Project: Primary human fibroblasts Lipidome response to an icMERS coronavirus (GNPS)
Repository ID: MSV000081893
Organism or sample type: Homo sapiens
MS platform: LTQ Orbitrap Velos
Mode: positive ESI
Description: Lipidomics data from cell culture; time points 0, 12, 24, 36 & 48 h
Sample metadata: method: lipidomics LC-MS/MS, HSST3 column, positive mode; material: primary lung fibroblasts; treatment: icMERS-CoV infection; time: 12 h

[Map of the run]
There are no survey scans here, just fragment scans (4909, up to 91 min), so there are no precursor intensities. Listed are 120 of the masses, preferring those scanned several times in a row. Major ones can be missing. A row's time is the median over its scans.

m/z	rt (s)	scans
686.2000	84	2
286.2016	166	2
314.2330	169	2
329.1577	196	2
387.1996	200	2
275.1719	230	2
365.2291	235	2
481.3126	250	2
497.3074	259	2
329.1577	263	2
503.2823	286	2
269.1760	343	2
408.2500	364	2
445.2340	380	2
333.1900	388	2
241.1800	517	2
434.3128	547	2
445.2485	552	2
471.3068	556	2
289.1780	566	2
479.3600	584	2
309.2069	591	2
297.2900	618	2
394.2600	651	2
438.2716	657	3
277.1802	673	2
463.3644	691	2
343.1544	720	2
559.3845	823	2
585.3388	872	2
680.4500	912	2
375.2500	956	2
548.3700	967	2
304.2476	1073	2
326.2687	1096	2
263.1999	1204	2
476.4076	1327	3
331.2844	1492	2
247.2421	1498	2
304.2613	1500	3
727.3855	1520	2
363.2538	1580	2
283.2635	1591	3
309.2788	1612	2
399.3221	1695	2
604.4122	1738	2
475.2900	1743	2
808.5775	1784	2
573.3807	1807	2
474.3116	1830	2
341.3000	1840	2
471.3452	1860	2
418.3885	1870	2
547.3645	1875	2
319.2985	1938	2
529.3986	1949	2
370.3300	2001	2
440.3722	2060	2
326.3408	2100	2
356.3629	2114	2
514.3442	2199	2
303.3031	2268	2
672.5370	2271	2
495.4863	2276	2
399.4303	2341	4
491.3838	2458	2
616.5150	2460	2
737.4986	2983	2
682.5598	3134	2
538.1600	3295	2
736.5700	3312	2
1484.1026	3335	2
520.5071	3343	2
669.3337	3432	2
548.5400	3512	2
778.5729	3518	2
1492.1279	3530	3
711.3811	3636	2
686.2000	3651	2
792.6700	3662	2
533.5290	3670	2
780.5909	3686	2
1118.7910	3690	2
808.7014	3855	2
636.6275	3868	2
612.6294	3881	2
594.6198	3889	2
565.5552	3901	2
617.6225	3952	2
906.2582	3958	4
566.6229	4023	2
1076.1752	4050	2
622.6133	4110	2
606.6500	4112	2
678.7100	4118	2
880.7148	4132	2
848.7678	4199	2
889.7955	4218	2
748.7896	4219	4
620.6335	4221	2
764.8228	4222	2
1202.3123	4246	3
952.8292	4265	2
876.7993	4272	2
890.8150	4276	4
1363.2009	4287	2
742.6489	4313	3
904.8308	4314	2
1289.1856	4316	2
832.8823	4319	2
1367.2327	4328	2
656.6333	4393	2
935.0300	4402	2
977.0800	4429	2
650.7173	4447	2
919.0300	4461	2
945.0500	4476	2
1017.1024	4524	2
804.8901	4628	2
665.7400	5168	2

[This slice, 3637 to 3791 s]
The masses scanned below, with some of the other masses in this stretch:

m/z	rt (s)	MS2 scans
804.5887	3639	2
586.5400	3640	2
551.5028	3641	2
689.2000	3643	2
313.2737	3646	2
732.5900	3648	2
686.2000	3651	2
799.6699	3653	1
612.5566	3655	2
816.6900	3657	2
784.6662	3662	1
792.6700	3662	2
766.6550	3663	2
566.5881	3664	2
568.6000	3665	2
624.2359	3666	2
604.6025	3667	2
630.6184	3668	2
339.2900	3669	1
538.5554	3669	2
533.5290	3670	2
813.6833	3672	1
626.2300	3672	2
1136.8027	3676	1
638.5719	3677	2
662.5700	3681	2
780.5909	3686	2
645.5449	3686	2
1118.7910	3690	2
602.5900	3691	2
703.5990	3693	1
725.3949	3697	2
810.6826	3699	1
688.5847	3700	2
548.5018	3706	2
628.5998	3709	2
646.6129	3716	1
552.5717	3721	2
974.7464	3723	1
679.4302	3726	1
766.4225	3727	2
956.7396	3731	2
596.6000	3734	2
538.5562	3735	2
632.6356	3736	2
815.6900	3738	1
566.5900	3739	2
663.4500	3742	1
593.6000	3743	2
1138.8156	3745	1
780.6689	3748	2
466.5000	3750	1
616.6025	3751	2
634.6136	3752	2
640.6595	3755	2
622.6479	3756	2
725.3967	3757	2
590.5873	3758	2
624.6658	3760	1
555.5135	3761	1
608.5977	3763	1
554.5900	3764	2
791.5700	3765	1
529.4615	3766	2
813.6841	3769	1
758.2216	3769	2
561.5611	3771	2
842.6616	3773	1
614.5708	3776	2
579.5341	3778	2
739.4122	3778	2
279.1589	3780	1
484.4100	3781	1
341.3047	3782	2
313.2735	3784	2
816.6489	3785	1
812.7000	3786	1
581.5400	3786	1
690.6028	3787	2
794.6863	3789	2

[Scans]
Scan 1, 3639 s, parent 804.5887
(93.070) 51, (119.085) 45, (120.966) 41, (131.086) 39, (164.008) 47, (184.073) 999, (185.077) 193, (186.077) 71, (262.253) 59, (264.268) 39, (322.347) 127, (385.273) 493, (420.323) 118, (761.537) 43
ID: Composition C47H83NO7P+; not identified further. Class: Glycerophospholipids.
Peak assignments:
322.347: C22H44N+
262.253: C18H32N+
184.073: C5H15NO4P+
119.085: C9H11+
93.070: C7H9+

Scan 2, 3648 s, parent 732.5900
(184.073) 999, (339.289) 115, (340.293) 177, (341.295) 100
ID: [M+H]+ of PC O-33:1, C41H82NO7P (rule-based lipid annotation).
Peak assignments:
339.289: C21H39O3+
184.073: C5H15NO4P+

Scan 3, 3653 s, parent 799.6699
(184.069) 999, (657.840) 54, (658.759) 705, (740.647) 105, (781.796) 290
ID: Best ion formula, uncertain: C46H92N2O6P+.

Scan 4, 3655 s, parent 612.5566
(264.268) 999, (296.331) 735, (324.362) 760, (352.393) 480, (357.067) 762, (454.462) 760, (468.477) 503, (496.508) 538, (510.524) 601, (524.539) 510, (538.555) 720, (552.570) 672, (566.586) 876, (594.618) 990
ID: Composition C37H74NO5+; not identified further.
Peak assignments:
538.555: C35H72NO2+ loss of C2H2O3
524.539: C34H70NO2+ loss of C3H4O3
510.524: C33H68NO2+ loss of C4H6O3
496.508: C32H66NO2+ loss of C5H8O3
468.477: C30H62NO2+ loss of C7H12O3
454.462: C29H60NO2+ loss of C8H14O3
352.393: C24H50N+
324.362: C22H46N+
296.331: C20H42N+
264.268: C18H34N+

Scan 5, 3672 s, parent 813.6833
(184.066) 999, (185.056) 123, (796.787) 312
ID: Likely the lipid SM 42:2;O2 (C47H93N2O6P, [M+H]+). A better scan would help confirm this.

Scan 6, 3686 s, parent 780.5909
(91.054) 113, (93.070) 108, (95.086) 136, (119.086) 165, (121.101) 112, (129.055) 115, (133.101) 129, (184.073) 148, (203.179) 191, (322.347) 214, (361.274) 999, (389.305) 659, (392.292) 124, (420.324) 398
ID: Composition C45H83NO7P+; not identified further. Class: Glycerophospholipids.
Peak assignments:
389.305: C25H41O3+
361.274: C23H37O3+
322.347: C22H44N+
203.179: C15H23+
184.073: C5H15NO4P+
133.101: C10H13+
129.055: C6H9O3+
121.101: C9H13+
119.086: C9H11+
95.086: C7H11+
93.070: C7H9+
91.054: C7H7+

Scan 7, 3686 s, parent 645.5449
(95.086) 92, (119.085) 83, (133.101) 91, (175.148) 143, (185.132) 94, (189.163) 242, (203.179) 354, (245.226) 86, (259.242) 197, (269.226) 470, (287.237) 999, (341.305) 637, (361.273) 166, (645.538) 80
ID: C41H73O5+; most likely C41H72O5 as [M+H]+. No structure assigned.
Peak assignments:
645.538: C41H73O5+ precursor
361.273: C23H37O3+
341.305: C21H41O3+
287.237: C20H31O+
269.226: C20H29+
259.242: C19H31+
245.226: C18H29+
203.179: C15H23+
189.163: C14H21+
185.132: C14H17+
175.148: C13H19+
133.101: C10H13+
119.085: C9H11+
95.086: C7H11+

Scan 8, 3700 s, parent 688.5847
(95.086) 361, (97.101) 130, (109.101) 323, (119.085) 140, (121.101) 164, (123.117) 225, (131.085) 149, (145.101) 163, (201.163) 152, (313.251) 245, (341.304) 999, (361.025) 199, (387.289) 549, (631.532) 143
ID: [M+NH4]+ of DG 18:0_22:5, C43H74O5 (rule-based lipid annotation). Chain lengths come from the fragments; sn-positions and double-bond positions are open.
Peak assignments:
631.532: C40H71O5+ loss of C3H7N
387.289: C25H39O3+
341.304: C21H41O3+
313.251: C22H33O+
201.163: C15H21+
145.101: C11H13+
131.085: C10H11+
123.117: C9H15+
121.101: C9H13+
119.085: C9H11+
109.101: C8H13+
97.101: C7H13+
95.086: C7H11+

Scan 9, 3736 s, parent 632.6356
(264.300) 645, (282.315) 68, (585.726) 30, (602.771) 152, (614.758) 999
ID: Composition C42H82NO2+; not identified further. A better scan would help confirm this. Much of the strong signal is not assigned to this ion.

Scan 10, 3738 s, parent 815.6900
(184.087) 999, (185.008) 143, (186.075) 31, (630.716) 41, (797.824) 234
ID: A weak lead: SM 42:2;O2, C47H93N2O6P, [M+H]+. The selected precursor is its M+2 isotope peak.

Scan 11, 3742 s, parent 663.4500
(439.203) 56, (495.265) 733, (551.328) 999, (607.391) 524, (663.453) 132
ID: Likely Tris(2,4-di-tert-butylphenyl)phosphate, CC(C)(C)c1ccc(OP(=O)(Oc2ccc(C(C)(C)C)cc2C(C)(C)C)Oc2ccc(C(C)(C)C)cc2C(C)(C)C)c(C(C)(C)C)c1 (C42H63O4P, [M+H]+). A better scan would help confirm this.
Peak assignments:
663.453: C42H64O4P+ precursor
607.391: C38H56O4P+ loss of C4H8
551.328: C34H48O4P+ loss of C8H16
495.265: C30H40O4P+ loss of C12H24
439.203: C26H32O4P+
Ranked candidates for C42H63O4P [M+H]+:
Tris(2,4-di-tert-butylphenyl)phosphate, CC(C)(C)c1ccc(OP(=O)(Oc2ccc(C(C)(C)C)cc2C(C)(C)C)Oc2ccc(C(C)(C)C)cc2C(C)(C)C)c(C(C)(C)C)c1, p=0.74
tris(3,5-ditert-butylphenyl) phosphate, CC(C)(C)c1cc(OP(=O)(Oc2cc(C(C)(C)C)cc(C(C)(C)C)c2)Oc2cc(C(C)(C)C)cc(C(C)(C)C)c2)cc(C(C)(C)C)c1, p=0.04
none of these, p=0.22

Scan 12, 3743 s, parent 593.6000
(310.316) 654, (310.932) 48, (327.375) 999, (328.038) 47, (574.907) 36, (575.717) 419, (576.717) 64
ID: Best ion formula, uncertain: C38H77N2O2+.

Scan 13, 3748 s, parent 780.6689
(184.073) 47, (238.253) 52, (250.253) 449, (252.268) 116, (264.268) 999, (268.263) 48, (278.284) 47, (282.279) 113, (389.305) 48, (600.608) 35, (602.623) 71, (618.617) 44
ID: C47H90NO7+; most likely C47H91NO8 as [M+H-H2O]+. No structure assigned.
Peak assignments:
618.617: C41H80NO2+ loss of C6H10O5
602.623: C41H80NO+ loss of C6H10O6
389.305: C25H41O3+
282.279: C18H36NO+
278.284: C19H36N+
268.263: C17H34NO+
264.268: C18H34N+
252.268: C17H34N+
250.253: C17H32N+
238.253: C16H32N+

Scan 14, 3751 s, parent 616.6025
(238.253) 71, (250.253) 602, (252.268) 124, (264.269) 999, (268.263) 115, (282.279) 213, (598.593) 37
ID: Composition C41H78NO2+; not identified further. Class: Sphingolipids.
Peak assignments:
282.279: C18H36NO+
268.263: C17H34NO+
264.269: C18H34N+
252.268: C17H34N+
250.253: C17H32N+
238.253: C16H32N+

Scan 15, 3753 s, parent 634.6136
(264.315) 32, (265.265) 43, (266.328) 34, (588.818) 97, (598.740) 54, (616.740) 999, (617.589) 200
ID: Composition C41H80NO3+; not identified further. A better scan would help confirm this.

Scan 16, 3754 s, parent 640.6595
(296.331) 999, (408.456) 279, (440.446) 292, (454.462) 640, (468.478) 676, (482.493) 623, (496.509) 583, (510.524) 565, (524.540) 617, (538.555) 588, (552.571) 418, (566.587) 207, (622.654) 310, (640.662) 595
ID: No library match. Ranked ion formulas (unconfirmed): C41H86NO3+ 0.33. Losses from the precursor: H2O to 622.654.

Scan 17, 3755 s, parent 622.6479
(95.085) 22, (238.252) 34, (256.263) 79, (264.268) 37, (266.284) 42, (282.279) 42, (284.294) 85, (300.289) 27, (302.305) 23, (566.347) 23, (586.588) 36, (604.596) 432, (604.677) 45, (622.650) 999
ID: Best ion formula, uncertain: C41H84NO2+.

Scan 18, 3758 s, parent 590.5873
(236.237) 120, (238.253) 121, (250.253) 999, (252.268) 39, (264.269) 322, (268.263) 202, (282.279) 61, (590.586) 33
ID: Lipid: Cer 39:1;O2 (C39H77NO3, [M+H-H2O]+).
Peak assignments:
590.586: C39H76NO2+ precursor
282.279: C18H36NO+
268.263: C17H34NO+
264.269: C18H34N+
250.253: C17H32N+
238.253: C16H32N+
236.237: C16H30N+

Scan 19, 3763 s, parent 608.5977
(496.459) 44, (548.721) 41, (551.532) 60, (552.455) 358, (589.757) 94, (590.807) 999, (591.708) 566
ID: Composition C39H78NO3+; not identified further. A better scan would help confirm this.

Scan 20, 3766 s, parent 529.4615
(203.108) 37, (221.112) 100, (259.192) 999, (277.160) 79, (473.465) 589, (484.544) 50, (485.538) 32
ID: Composition C35H61O3+; not identified further. A better scan would help confirm this. Much of the strong signal is not assigned to this ion.

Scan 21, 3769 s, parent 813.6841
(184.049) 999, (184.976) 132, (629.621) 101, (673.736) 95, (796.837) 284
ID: Likely the lipid SM 42:2;O2 (C47H93N2O6P, [M+H]+). A better scan would help confirm this.
Peak assignments:
673.736: C46H93N2+ loss of CHO6P

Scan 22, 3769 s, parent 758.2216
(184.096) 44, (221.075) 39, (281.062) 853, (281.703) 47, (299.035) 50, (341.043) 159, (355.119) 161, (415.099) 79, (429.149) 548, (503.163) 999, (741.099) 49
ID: Reads as siloxane background ion. A better scan would help confirm this.

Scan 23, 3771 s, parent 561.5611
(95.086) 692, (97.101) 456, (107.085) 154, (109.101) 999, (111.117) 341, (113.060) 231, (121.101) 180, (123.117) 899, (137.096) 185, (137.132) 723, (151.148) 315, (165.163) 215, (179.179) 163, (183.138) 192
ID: C38H73O2+; most likely C38H72O2 as [M+H]+. No structure assigned.
Peak assignments:
183.138: C11H19O2+
179.179: C13H23+
165.163: C12H21+
151.148: C11H19+
137.132: C10H17+
137.096: C9H13O+
123.117: C9H15+
121.101: C9H13+
113.060: C6H9O2+
111.117: C8H15+
109.101: C8H13+
107.085: C8H11+
97.101: C7H13+
95.086: C7H11+

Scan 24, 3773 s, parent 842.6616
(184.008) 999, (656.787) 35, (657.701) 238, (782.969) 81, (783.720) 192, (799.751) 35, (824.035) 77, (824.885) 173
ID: Composition C48H93NO8P+; not identified further. A better scan would help confirm this.

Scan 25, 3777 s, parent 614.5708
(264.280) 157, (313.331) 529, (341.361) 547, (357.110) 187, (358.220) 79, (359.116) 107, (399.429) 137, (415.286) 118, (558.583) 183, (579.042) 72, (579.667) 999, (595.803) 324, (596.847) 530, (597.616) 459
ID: Best ion formula, uncertain: C37H76NO5+. A better scan would help confirm this.

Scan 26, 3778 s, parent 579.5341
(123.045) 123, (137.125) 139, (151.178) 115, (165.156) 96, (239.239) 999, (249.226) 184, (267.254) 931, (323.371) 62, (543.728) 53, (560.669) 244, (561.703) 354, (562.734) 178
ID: Composition C37H71O4+; not identified further. A better scan would help confirm this.

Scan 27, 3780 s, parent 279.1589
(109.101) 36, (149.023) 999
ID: [M+H]+ of C16H22O4; a weak lead is Dibutyl phthalate, CCCCOC(=O)c1ccccc1C(=O)OCCCC or something close to it.
Peak assignments:
149.023: C8H5O3+ loss of C8H18O

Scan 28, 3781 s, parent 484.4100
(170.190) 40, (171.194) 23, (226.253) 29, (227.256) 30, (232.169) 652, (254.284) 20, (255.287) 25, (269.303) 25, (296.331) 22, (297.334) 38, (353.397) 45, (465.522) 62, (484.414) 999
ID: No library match. Ranked ion formulas (unconfirmed): C32H54NO2+ 0.62. If right, neutral C32H53NO2, [M+H]+. Under C32H54NO2+: assigned product ions: 232.169 C15H22NO+, 226.253 C15H32N+, 170.190 C11H24N+.

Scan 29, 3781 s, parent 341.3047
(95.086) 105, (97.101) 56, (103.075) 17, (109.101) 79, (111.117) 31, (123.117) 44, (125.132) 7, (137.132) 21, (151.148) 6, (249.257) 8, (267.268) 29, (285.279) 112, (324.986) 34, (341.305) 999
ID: Likely the lipid MG 18:0 (C21H42O4, [M+H-H2O]+).
Peak assignments:
341.305: C21H41O3+ precursor
285.279: C18H37O2+ loss of C3H4O
267.268: C18H35O+ loss of C3H6O2
249.257: C18H33+ loss of C3H8O3
151.148: C11H19+ loss of C10H22O3
137.132: C10H17+
125.132: C9H17+
123.117: C9H15+
111.117: C8H15+
109.101: C8H13+
103.075: C5H11O2+
97.101: C7H13+
95.086: C7H11+

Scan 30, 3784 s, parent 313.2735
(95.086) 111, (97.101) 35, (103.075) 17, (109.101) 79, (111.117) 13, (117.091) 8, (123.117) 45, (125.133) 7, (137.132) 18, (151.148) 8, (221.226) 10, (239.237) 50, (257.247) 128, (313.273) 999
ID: Likely the lipid MG 16:0 (C19H38O4, [M+H-H2O]+).
Peak assignments:
313.273: C19H37O3+ precursor
257.247: C16H33O2+ loss of C3H4O
239.237: C16H31O+ loss of C3H6O2
221.226: C16H29+ loss of C3H8O3
151.148: C11H19+ loss of C8H18O3
137.132: C10H17+ loss of C9H20O3
125.133: C9H17+ loss of C10H20O3
123.117: C9H15+ loss of C10H22O3
117.091: C6H13O2+ loss of C13H24O
111.117: C8H15+
109.101: C8H13+
103.075: C5H11O2+
97.101: C7H13+
95.086: C7H11+

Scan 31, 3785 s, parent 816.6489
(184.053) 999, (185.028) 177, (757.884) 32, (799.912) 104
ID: Best ion formula, uncertain: C46H91NO8P+.

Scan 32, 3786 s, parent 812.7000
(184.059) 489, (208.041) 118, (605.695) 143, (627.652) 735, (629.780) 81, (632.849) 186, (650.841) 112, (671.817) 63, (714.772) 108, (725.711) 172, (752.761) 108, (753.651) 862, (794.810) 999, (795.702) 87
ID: Best ion formula, uncertain: C48H94NO8+. A better scan would help confirm this.

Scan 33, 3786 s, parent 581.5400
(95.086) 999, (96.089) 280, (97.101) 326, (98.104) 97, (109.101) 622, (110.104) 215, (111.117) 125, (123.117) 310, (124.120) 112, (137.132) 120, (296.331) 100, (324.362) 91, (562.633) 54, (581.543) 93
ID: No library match. No confident formula. By mass alone: 137.132 C10H17+, 123.117 C9H15+, 111.117 C8H15+, 109.101 C8H13+, 97.101 C7H13+, 95.086 C7H11+.

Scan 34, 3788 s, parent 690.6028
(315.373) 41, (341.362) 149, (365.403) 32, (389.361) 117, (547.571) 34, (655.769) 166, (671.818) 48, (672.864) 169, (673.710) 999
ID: Composition C43H80NO5+; not identified further. A better scan would help confirm this. Much of the strong signal is not assigned to this ion.

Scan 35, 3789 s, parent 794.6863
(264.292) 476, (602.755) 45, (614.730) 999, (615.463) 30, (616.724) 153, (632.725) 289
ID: Composition C48H92NO7+; not identified further. A better scan would help confirm this. Much of the strong signal is not assigned to this ion.

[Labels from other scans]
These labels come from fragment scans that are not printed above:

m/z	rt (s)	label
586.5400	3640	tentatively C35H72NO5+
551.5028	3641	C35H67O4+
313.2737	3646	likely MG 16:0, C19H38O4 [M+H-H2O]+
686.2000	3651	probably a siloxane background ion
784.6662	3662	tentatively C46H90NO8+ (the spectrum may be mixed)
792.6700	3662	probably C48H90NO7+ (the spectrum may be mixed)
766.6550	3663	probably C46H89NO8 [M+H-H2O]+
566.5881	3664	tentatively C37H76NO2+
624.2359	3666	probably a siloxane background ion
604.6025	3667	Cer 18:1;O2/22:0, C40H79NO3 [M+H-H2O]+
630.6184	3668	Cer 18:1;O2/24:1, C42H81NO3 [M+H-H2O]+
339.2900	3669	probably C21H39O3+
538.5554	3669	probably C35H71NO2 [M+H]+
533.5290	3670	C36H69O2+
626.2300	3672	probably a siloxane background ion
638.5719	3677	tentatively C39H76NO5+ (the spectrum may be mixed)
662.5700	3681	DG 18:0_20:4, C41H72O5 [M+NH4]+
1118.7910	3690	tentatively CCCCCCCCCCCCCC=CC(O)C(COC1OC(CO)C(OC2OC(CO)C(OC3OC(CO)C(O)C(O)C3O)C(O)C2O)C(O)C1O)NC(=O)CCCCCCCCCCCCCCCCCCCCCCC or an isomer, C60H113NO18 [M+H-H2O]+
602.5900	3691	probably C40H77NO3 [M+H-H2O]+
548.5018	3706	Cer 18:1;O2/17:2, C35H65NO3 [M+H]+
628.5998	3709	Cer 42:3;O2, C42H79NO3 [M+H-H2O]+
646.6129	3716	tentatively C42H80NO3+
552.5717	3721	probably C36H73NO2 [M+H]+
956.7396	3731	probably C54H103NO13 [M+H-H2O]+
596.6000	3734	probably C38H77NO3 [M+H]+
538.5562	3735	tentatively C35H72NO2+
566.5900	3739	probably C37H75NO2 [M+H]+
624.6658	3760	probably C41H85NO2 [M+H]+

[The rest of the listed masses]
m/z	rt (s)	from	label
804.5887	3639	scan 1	C47H83NO7P+
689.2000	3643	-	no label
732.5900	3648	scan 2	PC O-33:1, C41H82NO7P [M+H]+
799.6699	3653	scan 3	tentatively C46H92N2O6P+
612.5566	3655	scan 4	C37H74NO5+
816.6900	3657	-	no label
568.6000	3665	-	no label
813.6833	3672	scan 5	likely SM 42:2;O2, C47H93N2O6P [M+H]+
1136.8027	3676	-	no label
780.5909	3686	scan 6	C45H83NO7P+
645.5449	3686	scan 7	probably C41H72O5 [M+H]+
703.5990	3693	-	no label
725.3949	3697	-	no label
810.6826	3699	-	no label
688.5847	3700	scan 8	DG 18:0_22:5, C43H74O5 [M+NH4]+
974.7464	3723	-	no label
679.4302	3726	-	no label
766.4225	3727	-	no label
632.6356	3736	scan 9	probably C42H82NO2+ (the spectrum may be mixed)
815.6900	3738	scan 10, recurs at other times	perhaps an isotope peak of C47H94N2O6P+ (perhaps background, or a peak's tail)
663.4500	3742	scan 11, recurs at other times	likely Tris(2,4-di-tert-butylphenyl)phosphate, C42H63O4P [M+H]+, usually a lab contaminant (perhaps background, or a peak's tail)
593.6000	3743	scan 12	tentatively C38H77N2O2+
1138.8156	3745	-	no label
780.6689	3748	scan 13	probably C47H91NO8 [M+H-H2O]+
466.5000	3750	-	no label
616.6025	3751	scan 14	C41H78NO2+
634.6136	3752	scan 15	probably C41H80NO3+
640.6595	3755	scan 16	no label
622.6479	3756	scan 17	tentatively C41H84NO2+
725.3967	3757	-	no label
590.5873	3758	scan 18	Cer 39:1;O2, C39H77NO3 [M+H-H2O]+
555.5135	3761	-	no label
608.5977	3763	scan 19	probably C39H78NO3+
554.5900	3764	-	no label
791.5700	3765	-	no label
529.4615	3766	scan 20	probably C35H61O3+ (the spectrum may be mixed)
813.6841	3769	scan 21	likely SM 42:2;O2, C47H93N2O6P [M+H]+
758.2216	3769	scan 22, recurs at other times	probably a siloxane background ion (perhaps background, or a peak's tail)
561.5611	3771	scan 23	probably C38H72O2 [M+H]+
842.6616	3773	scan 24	probably C48H93NO8P+
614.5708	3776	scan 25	tentatively C37H76NO5+
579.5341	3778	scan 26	probably C37H71O4+
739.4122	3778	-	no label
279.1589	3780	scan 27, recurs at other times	tentatively Dibutyl phthalate or an isomer, C16H22O4 [M+H]+, usually a lab contaminant (perhaps background, or a peak's tail)
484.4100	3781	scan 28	no label
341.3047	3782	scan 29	likely MG 18:0, C21H42O4 [M+H-H2O]+
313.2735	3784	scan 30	likely MG 16:0, C19H38O4 [M+H-H2O]+
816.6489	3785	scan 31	tentatively C46H91NO8P+
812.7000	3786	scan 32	tentatively C48H94NO8+
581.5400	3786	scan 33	no label
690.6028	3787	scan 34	probably C43H80NO5+ (the spectrum may be mixed)
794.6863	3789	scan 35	probably C48H92NO7+ (the spectrum may be mixed)